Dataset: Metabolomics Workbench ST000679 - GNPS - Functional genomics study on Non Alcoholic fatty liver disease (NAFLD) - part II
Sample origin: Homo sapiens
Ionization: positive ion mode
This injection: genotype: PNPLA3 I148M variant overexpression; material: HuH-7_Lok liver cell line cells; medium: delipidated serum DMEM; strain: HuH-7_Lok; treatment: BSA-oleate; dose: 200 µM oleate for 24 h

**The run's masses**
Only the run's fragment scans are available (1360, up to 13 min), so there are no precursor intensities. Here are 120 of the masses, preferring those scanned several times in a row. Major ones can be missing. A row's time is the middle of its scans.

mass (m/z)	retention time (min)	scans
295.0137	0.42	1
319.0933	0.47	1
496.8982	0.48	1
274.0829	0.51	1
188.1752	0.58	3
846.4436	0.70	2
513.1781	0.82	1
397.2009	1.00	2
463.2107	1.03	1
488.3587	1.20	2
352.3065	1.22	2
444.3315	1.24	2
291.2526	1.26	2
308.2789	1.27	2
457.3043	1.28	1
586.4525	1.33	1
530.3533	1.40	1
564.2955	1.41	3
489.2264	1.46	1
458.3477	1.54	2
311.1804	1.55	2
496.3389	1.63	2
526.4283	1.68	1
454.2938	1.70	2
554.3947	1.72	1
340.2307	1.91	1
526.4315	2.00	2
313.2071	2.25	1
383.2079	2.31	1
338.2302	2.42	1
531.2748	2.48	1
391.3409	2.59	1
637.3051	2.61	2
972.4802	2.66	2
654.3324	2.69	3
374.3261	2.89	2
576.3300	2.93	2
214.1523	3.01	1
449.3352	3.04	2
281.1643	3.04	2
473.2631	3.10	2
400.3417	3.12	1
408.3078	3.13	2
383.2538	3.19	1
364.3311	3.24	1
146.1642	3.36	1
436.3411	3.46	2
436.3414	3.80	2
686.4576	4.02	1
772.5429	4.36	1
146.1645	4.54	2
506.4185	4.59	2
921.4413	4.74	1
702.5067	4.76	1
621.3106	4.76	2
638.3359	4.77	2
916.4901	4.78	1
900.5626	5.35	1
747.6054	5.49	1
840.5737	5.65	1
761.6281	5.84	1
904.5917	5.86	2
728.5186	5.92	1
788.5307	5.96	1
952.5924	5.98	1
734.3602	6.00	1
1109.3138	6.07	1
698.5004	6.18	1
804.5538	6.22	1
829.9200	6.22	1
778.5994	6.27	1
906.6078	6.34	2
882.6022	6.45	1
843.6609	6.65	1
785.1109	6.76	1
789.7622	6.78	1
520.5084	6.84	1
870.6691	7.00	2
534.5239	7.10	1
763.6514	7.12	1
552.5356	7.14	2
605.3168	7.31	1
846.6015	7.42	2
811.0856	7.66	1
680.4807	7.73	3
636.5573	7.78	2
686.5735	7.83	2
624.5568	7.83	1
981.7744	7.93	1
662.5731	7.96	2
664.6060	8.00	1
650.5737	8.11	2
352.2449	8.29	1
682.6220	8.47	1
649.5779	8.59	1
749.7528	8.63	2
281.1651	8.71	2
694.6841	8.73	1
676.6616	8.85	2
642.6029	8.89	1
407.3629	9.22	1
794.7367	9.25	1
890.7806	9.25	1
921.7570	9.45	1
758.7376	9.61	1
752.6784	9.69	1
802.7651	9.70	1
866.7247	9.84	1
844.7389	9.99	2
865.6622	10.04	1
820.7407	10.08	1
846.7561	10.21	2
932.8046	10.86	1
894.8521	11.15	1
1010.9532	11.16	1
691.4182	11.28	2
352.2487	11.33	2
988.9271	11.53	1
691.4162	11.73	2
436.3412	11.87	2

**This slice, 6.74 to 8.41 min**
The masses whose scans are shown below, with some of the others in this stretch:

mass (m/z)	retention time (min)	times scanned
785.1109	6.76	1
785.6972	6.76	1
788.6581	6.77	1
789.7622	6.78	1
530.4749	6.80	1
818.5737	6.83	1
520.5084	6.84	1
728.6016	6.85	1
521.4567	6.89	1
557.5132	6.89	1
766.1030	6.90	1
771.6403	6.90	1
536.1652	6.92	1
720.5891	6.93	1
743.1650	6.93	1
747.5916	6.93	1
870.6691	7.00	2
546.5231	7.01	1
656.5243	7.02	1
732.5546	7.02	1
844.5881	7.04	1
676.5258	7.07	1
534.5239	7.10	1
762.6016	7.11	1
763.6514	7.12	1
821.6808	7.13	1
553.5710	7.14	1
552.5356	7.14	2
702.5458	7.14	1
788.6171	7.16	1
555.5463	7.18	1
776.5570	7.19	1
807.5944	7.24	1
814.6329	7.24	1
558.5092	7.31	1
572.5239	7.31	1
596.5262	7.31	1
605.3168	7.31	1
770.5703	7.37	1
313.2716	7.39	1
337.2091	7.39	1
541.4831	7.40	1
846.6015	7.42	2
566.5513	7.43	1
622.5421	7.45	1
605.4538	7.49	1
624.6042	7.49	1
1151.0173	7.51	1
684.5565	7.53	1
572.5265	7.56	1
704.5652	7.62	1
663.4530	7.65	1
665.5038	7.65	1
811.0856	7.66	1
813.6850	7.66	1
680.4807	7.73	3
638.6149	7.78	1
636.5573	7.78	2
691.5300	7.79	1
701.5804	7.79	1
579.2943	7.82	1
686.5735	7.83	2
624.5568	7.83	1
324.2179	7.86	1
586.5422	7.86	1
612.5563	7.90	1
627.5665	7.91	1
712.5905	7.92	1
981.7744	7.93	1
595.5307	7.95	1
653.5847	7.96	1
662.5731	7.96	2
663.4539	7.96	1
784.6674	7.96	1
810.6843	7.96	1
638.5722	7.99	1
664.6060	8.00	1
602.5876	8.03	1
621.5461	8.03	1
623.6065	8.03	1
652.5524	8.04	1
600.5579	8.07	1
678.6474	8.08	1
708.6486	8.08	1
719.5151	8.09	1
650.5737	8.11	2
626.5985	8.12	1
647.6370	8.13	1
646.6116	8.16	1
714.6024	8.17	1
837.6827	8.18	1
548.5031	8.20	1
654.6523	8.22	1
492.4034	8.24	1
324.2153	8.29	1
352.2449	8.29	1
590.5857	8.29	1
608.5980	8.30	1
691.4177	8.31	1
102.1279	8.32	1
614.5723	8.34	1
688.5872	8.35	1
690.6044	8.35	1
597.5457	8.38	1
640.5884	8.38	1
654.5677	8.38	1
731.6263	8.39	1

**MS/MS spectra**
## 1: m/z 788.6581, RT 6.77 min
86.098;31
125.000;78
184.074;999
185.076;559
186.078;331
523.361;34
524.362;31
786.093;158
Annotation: Lipid PC O-37:1 (C45H90NO7P, [M+H]+); chains and positions are not fixed.

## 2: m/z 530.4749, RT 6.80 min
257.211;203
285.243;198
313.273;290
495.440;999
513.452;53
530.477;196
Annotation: Tentative composition C31H64NO5+.
Fragment ions:
257.211 C15H29O3+
285.243 C17H33O3+
313.273 C19H37O3+
495.440 C31H59O4+ (H2O + NH3 lost)
513.452 C31H61O5+ (NH3 lost)
530.477 C31H64NO5+ precursor

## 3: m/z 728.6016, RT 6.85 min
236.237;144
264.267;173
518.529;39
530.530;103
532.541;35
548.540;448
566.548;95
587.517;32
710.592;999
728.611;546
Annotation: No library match. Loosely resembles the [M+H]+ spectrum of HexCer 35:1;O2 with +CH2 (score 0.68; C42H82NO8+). Ranked ion formulas (unconfirmed): C40H83NNaO8+ 0.13. Mass differences fit H2O to 710.592, C6H12O6 to 548.540.

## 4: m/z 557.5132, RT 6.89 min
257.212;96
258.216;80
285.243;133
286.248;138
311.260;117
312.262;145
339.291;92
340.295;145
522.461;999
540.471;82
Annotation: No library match. Ranked ion formulas (unconfirmed): C34H69O5+ 0.44.

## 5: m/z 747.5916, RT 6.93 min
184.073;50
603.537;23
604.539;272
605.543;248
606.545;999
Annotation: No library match. Ranked ion formulas (unconfirmed): C41H83N2O7S+ 0.12.

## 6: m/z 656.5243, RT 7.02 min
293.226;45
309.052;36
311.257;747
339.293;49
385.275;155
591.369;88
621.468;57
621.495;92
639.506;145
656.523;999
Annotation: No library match. No confident formula.

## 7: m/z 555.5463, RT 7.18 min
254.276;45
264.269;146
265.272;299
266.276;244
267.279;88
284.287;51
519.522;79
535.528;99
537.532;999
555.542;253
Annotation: Tentative composition C34H71N2O3+. Another ion of the same compound would help confirm this. (p = 0.62).
Fragment ions:
264.269 C18H34N+
519.522 C34H67N2O+ (2 H2O lost)
537.532 C34H69N2O2+ (H2O lost)
555.542 C34H71N2O3+ precursor

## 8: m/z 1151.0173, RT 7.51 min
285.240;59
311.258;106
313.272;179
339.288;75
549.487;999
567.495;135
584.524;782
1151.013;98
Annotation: The ion is C70H136NO10+. Another ion of the same compound would help confirm this. Some main peaks are unassigned, so the spectrum may be mixed.

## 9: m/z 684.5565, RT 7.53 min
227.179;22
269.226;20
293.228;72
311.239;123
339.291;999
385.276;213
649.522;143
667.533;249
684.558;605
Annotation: DG 18:1_22:6, C43H70O5, [M+NH4]+; diacylglycerol by its class-specific fragments.
Fragment ions:
339.291 C21H39O3+
649.522 C43H69O4+ (H2O + NH3 lost)
667.533 C43H71O5+ (NH3 lost)
684.558 C43H74NO5+ precursor

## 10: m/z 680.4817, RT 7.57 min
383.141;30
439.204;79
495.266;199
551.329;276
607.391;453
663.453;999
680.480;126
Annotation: [M+NH4]+ of C42H63O4P, probably Tris(2,4-di-tert-butylphenyl)phosphate, CC(C)(C)c1ccc(OP(=O)(Oc2ccc(C(C)(C)C)cc2C(C)(C)C)Oc2ccc(C(C)(C)C)cc2C(C)(C)C)c(C(C)(C)C)c1. (p = 0.73).
Fragment ions:
439.204 C26H32O4P+
495.266 C30H40O4P+
551.329 C34H48O4P+
607.391 C38H56O4P+ (C4H11N lost)
663.453 C42H64O4P+ (NH3 lost)
680.480 C42H67NO4P+ precursor
Chance of each structure for C42H63O4P [M+NH4]+:
73% Tris(2,4-di-tert-butylphenyl)phosphate, CC(C)(C)c1ccc(OP(=O)(Oc2ccc(C(C)(C)C)cc2C(C)(C)C)Oc2ccc(C(C)(C)C)cc2C(C)(C)C)c(C(C)(C)C)c1
4% tris(3,5-ditert-butylphenyl) phosphate, CC(C)(C)c1cc(OP(=O)(Oc2cc(C(C)(C)C)cc(C(C)(C)C)c2)Oc2cc(C(C)(C)C)cc(C(C)(C)C)c2)cc(C(C)(C)C)c1
23% none of these

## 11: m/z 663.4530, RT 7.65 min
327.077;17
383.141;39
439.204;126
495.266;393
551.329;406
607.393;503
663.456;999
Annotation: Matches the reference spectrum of Tris(2,4-di-tert-butylphenyl)phosphate. Formula C42H63O4P, ion [M+H]+, structure CC(C)(C)c1ccc(OP(=O)(Oc2ccc(C(C)(C)C)cc2C(C)(C)C)Oc2ccc(C(C)(C)C)cc2C(C)(C)C)c(C(C)(C)C)c1. No standard was run, so an isomer is possible.
Fragment ions:
383.141 C22H24O4P+
439.204 C26H32O4P+
495.266 C30H40O4P+
551.329 C34H48O4P+
607.393 C38H56O4P+ (C4H8 lost)
663.456 C42H64O4P+ precursor

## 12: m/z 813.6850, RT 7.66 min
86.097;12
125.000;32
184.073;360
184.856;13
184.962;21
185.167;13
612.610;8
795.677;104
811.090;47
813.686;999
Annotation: sphingomyelin; SM 42:2;O2; C47H93N2O6P; [M+H]+.
Fragment ions:
125.000 C2H6O4P+
184.073 C5H15NO4P+
795.677 C47H92N2O5P+ (H2O lost)
813.686 C47H94N2O6P+ precursor

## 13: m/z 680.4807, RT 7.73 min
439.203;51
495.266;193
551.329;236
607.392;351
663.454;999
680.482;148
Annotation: [M+NH4]+ of C42H63O4P, probably Tris(2,4-di-tert-butylphenyl)phosphate, CC(C)(C)c1ccc(OP(=O)(Oc2ccc(C(C)(C)C)cc2C(C)(C)C)Oc2ccc(C(C)(C)C)cc2C(C)(C)C)c(C(C)(C)C)c1. (p = 0.73). Class: Organic phosphoric acids and derivatives.
Fragment ions:
439.203 C26H32O4P+
495.266 C30H40O4P+
551.329 C34H48O4P+
607.392 C38H56O4P+ (C4H11N lost)
663.454 C42H64O4P+ (NH3 lost)
680.482 C42H67NO4P+ precursor
Chance of each structure for C42H63O4P [M+NH4]+:
73% Tris(2,4-di-tert-butylphenyl)phosphate, CC(C)(C)c1ccc(OP(=O)(Oc2ccc(C(C)(C)C)cc2C(C)(C)C)Oc2ccc(C(C)(C)C)cc2C(C)(C)C)c(C(C)(C)C)c1
4% tris(3,5-ditert-butylphenyl) phosphate, CC(C)(C)c1cc(OP(=O)(Oc2cc(C(C)(C)C)cc(C(C)(C)C)c2)Oc2cc(C(C)(C)C)cc(C(C)(C)C)c2)cc(C(C)(C)C)c1
23% none of these

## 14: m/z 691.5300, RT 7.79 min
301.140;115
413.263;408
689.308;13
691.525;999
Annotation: Tentative composition C43H72NaO5+. Another ion of the same compound would help confirm this.

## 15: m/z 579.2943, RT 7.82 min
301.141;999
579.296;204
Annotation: Tentative composition C32H44NaO8+. (p = 0.82).
Fragment ions:
301.141 C16H22NaO4+
579.296 C32H44NaO8+ precursor

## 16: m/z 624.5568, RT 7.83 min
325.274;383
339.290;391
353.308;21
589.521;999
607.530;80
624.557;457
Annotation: Lipid: DG 17:1_18:1 (C38H70O5, [M+NH4]+).
Fragment ions:
325.274 C20H37O3+
339.290 C21H39O3+
589.521 C38H69O4+ (H2O + NH3 lost)
607.530 C38H71O5+ (NH3 lost)
624.557 C38H74NO5+ precursor

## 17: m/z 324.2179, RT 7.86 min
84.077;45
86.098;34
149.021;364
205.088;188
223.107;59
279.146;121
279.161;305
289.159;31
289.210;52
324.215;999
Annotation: Tentative composition C18H30NO4+. This spectrum alone may not be enough to confirm it.

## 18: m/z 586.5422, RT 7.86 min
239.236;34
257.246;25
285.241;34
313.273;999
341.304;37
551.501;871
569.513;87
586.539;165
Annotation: Lipid: DG 16:0_16:0 (C35H68O5, [M+NH4]+). Branching and the place of the chain on the backbone are not determined.
Fragment ions:
313.273 C19H37O3+
551.501 C35H67O4+ (H2O + NH3 lost)
569.513 C35H69O5+ (NH3 lost)
586.539 C35H72NO5+ precursor

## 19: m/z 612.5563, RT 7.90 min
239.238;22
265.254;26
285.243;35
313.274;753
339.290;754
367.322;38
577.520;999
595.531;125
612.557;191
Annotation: DG 16:0_18:1, C37H70O5, [M+NH4]+; diacylglycerol by its class-specific fragments.
Fragment ions:
313.274 C19H37O3+
339.290 C21H39O3+
577.520 C37H69O4+ (H2O + NH3 lost)
595.531 C37H71O5+ (NH3 lost)
612.557 C37H74NO5+ precursor

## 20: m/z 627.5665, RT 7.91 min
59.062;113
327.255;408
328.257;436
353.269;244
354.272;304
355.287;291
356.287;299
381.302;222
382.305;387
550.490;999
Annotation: The ion is C37H75N2O5+. Another ion of the same compound would help confirm this.

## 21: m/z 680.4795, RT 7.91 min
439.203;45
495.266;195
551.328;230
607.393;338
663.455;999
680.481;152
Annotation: [M+NH4]+ of C42H63O4P, probably Tris(2,4-di-tert-butylphenyl)phosphate, CC(C)(C)c1ccc(OP(=O)(Oc2ccc(C(C)(C)C)cc2C(C)(C)C)Oc2ccc(C(C)(C)C)cc2C(C)(C)C)c(C(C)(C)C)c1. (p = 0.73).
Fragment ions:
439.203 C26H32O4P+
495.266 C30H40O4P+
551.328 C34H48O4P+
607.393 C38H56O4P+ (C4H11N lost)
663.455 C42H64O4P+ (NH3 lost)
680.481 C42H67NO4P+ precursor
Chance of each structure for C42H63O4P [M+NH4]+:
73% Tris(2,4-di-tert-butylphenyl)phosphate, CC(C)(C)c1ccc(OP(=O)(Oc2ccc(C(C)(C)C)cc2C(C)(C)C)Oc2ccc(C(C)(C)C)cc2C(C)(C)C)c(C(C)(C)C)c1
4% tris(3,5-ditert-butylphenyl) phosphate, CC(C)(C)c1cc(OP(=O)(Oc2cc(C(C)(C)C)cc(C(C)(C)C)c2)Oc2cc(C(C)(C)C)cc(C(C)(C)C)c2)cc(C(C)(C)C)c1
23% none of these

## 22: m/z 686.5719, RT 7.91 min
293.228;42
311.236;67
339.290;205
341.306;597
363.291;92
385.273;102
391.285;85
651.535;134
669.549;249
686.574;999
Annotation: Lipid: DG 40:6 (C43H72O5, [M+NH4]+). Only the total of carbons and double bonds is known.
Fragment ions:
311.236 C22H31O+
339.290 C21H39O3+
341.306 C21H41O3+
363.291 C23H39O3+
385.273 C25H37O3+
391.285 C24H39O4+
651.535 C43H71O4+ (H2O + NH3 lost)
686.574 C43H76NO5+ precursor

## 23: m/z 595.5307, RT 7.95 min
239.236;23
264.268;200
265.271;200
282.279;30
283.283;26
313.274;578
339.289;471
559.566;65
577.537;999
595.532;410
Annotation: Elutes with scan 19, and the two masses fit one molecule, C37H70O5, as [M+NH4]+ there and [M+H]+ here. So this ion is probably C37H71O5+.

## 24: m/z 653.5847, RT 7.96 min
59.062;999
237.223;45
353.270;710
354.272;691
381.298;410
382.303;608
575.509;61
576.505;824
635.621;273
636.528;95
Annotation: The ion is C42H78NaO3+. Another ion of the same compound would help confirm this.

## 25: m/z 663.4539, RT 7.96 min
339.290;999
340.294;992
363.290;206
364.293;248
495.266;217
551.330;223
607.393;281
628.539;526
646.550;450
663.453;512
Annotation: C42H64O4P+; most likely C42H63O4P as [M+H]+. No structure assigned.

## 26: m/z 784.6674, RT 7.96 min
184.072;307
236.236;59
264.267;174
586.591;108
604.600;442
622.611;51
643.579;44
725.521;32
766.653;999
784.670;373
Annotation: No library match. No confident formula. Mass differences fit H2O to 766.653, C6H12O6 to 604.600.

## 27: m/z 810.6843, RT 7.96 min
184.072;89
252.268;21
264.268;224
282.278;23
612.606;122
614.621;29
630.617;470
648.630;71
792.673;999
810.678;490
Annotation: Tentatively the lipid HexCer 42:2;O2 (C48H91NO8, [M+H]+). (p = 0.55).
Fragment ions:
264.268 C18H34N+
612.606 C42H78NO+
630.617 C42H80NO2+
648.630 C42H82NO3+
792.673 C48H90NO7+ (H2O lost)
810.678 C48H92NO8+ precursor

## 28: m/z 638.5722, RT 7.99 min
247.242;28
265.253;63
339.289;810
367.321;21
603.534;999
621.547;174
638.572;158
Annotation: diacylglycerol; DG 18:1_18:1; C39H72O5; [M+NH4]+. Chain lengths come from the fragments; sn-positions and double-bond positions are open.
Fragment ions:
265.253 C18H33O+
339.289 C21H39O3+
603.534 C39H71O4+ (H2O + NH3 lost)
621.547 C39H73O5+ (NH3 lost)
638.572 C39H76NO5+ precursor

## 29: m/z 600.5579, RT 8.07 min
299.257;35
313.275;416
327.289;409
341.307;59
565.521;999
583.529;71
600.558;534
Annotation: [M+NH4]+ of DG 16:0_17:0, C36H70O5 (rule-based lipid annotation). Branching and the place of the chain on the backbone are not determined.
Fragment ions:
313.275 C19H37O3+
327.289 C20H39O3+
341.307 C21H41O3+
565.521 C36H69O4+ (H2O + NH3 lost)
583.529 C36H71O5+ (NH3 lost)
600.558 C36H74NO5+ precursor

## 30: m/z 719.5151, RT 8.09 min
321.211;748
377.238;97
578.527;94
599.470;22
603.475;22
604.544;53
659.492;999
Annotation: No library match. Ranked ion formulas (unconfirmed): C39H77O7P2+ 0.29. Mass differences fit C2H4O2 to 659.492.

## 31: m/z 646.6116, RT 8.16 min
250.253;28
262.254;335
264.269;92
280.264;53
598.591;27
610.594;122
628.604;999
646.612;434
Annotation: C42H80NO3+; most likely C42H79NO3 as [M+H]+. No structure assigned. (p = 0.99). Class: Sphingolipids.
Fragment ions:
262.254 C18H32N+
264.269 C18H34N+
280.264 C18H34NO+
610.594 C42H76NO+ (2 H2O lost)
628.604 C42H78NO2+ (H2O lost)
646.612 C42H80NO3+ precursor

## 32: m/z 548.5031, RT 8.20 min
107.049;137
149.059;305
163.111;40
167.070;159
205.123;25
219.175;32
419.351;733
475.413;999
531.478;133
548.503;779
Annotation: Likely Irganox 1076, CCCCCCCCCCCCCCCCCCOC(=O)CCc1cc(C(C)(C)C)c(O)c(C(C)(C)C)c1 or a close isomer (C35H62O3, [M+NH4]+). (p = 0.77).
Fragment ions:
107.049 C7H7O+
149.059 C9H9O2+
167.070 C9H11O3+
419.351 C27H47O3+
475.413 C31H55O3+ (C4H11N lost)
531.478 C35H63O3+ (NH3 lost)
548.503 C35H66NO3+ precursor

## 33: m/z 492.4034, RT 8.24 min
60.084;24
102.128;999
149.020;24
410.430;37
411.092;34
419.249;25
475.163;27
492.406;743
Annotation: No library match. Ranked ion formulas (unconfirmed): C30H54NO4+ 0.40. Small ions: 102.128 C6H16N+.

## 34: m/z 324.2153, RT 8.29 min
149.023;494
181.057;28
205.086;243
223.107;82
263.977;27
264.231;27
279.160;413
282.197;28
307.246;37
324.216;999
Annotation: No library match. Ranked ion formulas (unconfirmed): C18H30NO4+ 0.22.

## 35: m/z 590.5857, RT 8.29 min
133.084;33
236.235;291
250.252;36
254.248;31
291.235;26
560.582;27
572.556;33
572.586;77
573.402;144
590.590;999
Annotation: The ion is C39H76NO2+. A better scan would help confirm this.

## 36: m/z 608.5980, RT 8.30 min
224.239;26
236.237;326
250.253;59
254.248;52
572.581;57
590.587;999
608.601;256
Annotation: Tentatively the lipid Cer 39:1;O2 (C39H77NO3, [M+H]+). (p = 0.62).
Fragment ions:
236.237 C16H30N+
250.253 C17H32N+
254.248 C16H32NO+
590.587 C39H76NO2+ (H2O lost)
608.601 C39H78NO3+ precursor

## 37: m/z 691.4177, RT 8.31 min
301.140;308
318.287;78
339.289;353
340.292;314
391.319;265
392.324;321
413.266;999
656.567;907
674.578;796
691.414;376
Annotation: Tentative composition C40H60NaO8+. A better scan would help confirm this. (p = 0.71).
Fragment ions:
301.140 C16H22NaO4+
339.289 C21H39O3+
691.414 C40H60NaO8+ precursor
Chance of each structure for C40H60O8 [M+Na]+:
11% CCC(C)C(=O)c1c(O)c(CC=C(C)C)c(O)c(C(CCCCC(C)C)c2c(O)c(CC=C(C)C)c(O)c(C(O)C(C)CC)c2O)c1O (in silico)
89% none of these

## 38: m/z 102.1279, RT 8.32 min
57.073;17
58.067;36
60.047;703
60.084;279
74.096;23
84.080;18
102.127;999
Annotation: Tentative composition C6H16N+.

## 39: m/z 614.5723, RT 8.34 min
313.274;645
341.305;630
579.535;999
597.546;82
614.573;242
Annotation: [M+NH4]+ of DG 16:0_18:0, C37H72O5 (rule-based lipid annotation).
Fragment ions:
313.274 C19H37O3+
341.305 C21H41O3+
579.535 C37H71O4+ (H2O + NH3 lost)
597.546 C37H73O5+ (NH3 lost)
614.573 C37H76NO5+ precursor

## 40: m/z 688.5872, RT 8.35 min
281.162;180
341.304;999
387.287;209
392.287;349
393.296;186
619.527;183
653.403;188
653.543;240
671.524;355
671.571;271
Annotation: Tentative composition C43H78NO5+.

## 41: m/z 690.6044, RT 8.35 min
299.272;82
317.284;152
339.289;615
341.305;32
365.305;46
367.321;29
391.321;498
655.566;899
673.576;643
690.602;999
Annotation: diacylglycerol; DG 18:1_22:3; C43H76O5; [M+NH4]+.
Fragment ions:
299.272 C22H35+
317.284 C22H37O+
339.289 C21H39O3+
365.305 C23H41O3+
391.321 C25H43O3+
655.566 C43H75O4+ (H2O + NH3 lost)
673.576 C43H77O5+ (NH3 lost)
690.602 C43H80NO5+ precursor

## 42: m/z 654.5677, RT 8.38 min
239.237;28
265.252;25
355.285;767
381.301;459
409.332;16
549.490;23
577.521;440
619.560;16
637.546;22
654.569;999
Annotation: C39H76NO6+; most likely C39H72O6 as [M+NH4]+. No structure assigned. (p = 0.98).
Fragment ions:
355.285 C21H39O4+
381.301 C23H41O4+
577.521 C37H69O4+ (C2H7NO2 lost)
654.569 C39H76NO6+ precursor

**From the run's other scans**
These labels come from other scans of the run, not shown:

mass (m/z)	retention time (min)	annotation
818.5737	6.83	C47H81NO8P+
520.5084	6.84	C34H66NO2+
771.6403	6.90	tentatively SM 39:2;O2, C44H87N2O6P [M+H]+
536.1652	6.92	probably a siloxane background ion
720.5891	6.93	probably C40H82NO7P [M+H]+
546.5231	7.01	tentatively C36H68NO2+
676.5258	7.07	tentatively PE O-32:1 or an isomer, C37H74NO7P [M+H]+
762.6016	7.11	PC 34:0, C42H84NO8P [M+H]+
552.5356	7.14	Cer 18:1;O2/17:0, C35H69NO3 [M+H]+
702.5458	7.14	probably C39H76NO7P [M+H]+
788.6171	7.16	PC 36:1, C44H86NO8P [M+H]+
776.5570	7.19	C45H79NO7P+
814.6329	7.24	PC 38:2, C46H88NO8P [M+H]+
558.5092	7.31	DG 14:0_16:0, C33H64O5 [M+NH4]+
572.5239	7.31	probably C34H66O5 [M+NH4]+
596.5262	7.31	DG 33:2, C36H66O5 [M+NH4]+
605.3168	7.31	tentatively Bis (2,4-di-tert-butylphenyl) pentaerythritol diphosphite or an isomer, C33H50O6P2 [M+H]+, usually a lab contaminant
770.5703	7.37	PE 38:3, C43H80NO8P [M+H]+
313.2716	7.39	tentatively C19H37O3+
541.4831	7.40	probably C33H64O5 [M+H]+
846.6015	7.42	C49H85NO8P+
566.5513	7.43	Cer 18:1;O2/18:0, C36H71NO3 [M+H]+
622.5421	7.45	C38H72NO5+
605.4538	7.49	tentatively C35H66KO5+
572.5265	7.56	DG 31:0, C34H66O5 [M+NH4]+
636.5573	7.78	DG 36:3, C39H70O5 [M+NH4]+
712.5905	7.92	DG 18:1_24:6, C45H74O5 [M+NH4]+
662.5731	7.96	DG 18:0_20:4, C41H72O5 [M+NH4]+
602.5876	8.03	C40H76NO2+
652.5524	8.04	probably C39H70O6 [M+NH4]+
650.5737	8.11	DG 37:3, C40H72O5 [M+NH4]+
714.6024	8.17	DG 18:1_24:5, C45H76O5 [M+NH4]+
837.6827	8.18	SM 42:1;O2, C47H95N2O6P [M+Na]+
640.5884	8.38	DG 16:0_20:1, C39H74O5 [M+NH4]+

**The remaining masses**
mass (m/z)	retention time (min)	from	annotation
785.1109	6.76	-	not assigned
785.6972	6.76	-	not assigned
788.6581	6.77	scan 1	likely PC O-37:1, C45H90NO7P [M+H]+
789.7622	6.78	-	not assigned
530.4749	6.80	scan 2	tentatively C31H64NO5+
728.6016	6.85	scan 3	not assigned
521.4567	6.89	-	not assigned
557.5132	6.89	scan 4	not assigned
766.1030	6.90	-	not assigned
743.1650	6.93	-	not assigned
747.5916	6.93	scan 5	not assigned
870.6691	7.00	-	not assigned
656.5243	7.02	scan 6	not assigned
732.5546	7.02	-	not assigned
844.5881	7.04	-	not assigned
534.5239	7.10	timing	probably [M+H-H2O]+ of the molecule that gives 552.5356 (Cer 18:1;O2/17:0)
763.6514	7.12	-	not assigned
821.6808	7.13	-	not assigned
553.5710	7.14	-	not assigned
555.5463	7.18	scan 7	tentatively C34H71N2O3+
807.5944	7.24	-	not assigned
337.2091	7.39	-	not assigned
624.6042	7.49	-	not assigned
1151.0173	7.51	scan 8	probably C70H136NO10+ (the spectrum may be mixed)
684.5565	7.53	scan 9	DG 18:1_22:6, C43H70O5 [M+NH4]+
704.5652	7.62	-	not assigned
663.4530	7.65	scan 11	putatively Tris(2,4-di-tert-butylphenyl)phosphate, C42H63O4P [M+H]+, usually a lab contaminant
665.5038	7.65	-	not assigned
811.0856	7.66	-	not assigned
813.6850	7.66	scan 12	SM 42:2;O2, C47H93N2O6P [M+H]+
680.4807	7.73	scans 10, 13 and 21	likely Tris(2,4-di-tert-butylphenyl)phosphate, C42H63O4P [M+NH4]+, usually a lab contaminant
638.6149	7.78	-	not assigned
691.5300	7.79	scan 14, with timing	probably [M+Na]+ of the molecule that gives 686.5735 (DG 40:6)
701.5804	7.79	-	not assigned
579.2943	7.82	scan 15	tentatively C32H44NaO8+
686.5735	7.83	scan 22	DG 40:6, C43H72O5 [M+NH4]+
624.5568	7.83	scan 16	DG 17:1_18:1, C38H70O5 [M+NH4]+
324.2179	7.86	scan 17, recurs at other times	tentatively C18H30NO4+ (perhaps background, or a peak's tail)
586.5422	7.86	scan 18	DG 16:0_16:0, C35H68O5 [M+NH4]+
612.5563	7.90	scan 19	DG 16:0_18:1, C37H70O5 [M+NH4]+
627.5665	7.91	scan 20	probably C37H75N2O5+
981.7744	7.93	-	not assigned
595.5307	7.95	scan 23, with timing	probably [M+H]+ of the molecule that gives 612.5563 (DG 16:0_18:1)
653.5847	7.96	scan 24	probably C42H78NaO3+
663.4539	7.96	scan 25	probably C42H63O4P [M+H]+
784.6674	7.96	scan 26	not assigned
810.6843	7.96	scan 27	tentatively HexCer 42:2;O2, C48H91NO8 [M+H]+
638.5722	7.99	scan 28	DG 18:1_18:1, C39H72O5 [M+NH4]+
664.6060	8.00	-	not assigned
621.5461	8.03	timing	probably [M+H]+ of the molecule that gives 638.5722 (DG 18:1_18:1)
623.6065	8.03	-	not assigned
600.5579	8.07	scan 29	DG 16:0_17:0, C36H70O5 [M+NH4]+
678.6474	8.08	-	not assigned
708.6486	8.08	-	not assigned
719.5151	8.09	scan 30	not assigned
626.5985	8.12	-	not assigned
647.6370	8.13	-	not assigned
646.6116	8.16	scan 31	probably C42H79NO3 [M+H]+
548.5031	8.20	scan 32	likely Irganox 1076 or an isomer, C35H62O3 [M+NH4]+, usually a lab contaminant
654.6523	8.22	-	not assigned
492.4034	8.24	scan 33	not assigned
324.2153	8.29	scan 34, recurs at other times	not assigned (perhaps background, or a peak's tail)
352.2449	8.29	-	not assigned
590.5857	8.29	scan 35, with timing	probably [M+H-H2O]+ of the molecule that gives 608.5980 (tentatively Cer 39:1;O2)
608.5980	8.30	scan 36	tentatively Cer 39:1;O2, C39H77NO3 [M+H]+
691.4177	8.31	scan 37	tentatively C40H60NaO8+
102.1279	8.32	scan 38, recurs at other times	tentatively C6H16N+ (perhaps background, or a peak's tail)
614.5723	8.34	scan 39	DG 16:0_18:0, C37H72O5 [M+NH4]+
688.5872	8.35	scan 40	tentatively C43H78NO5+
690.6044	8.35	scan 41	DG 18:1_22:3, C43H76O5 [M+NH4]+
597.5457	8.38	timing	probably [M+H]+ of the molecule that gives 614.5723 (DG 16:0_18:0)
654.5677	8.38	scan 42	probably C39H72O6 [M+NH4]+
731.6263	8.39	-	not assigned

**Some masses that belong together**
- At 7.14 min, 2 masses probably come from one molecule, Cer 18:1;O2/17:0 (C35H69NO3): 552.5356 [M+H]+ and 534.5239 [M+H-H2O]+.
- At 7.83 min, 2 masses probably come from one molecule, DG 40:6 (C43H72O5): 686.5735 [M+NH4]+ and 691.5300 [M+Na]+.
- At 7.90 min, 2 masses probably come from one molecule, DG 16:0_18:1 (C37H70O5): 612.5563 [M+NH4]+ and 595.5307 [M+H]+.
- At 7.99 min, 2 masses probably come from one molecule, DG 18:1_18:1 (C39H72O5): 638.5722 [M+NH4]+ and 621.5461 [M+H]+.
- At 8.30 min, 2 masses probably come from one molecule, tentatively Cer 39:1;O2 (C39H77NO3): 608.5980 [M+H]+ and 590.5857 [M+H-H2O]+.
- At 8.34 min, 2 masses probably come from one molecule, DG 16:0_18:0 (C37H72O5): 614.5723 [M+NH4]+ and 597.5457 [M+H]+.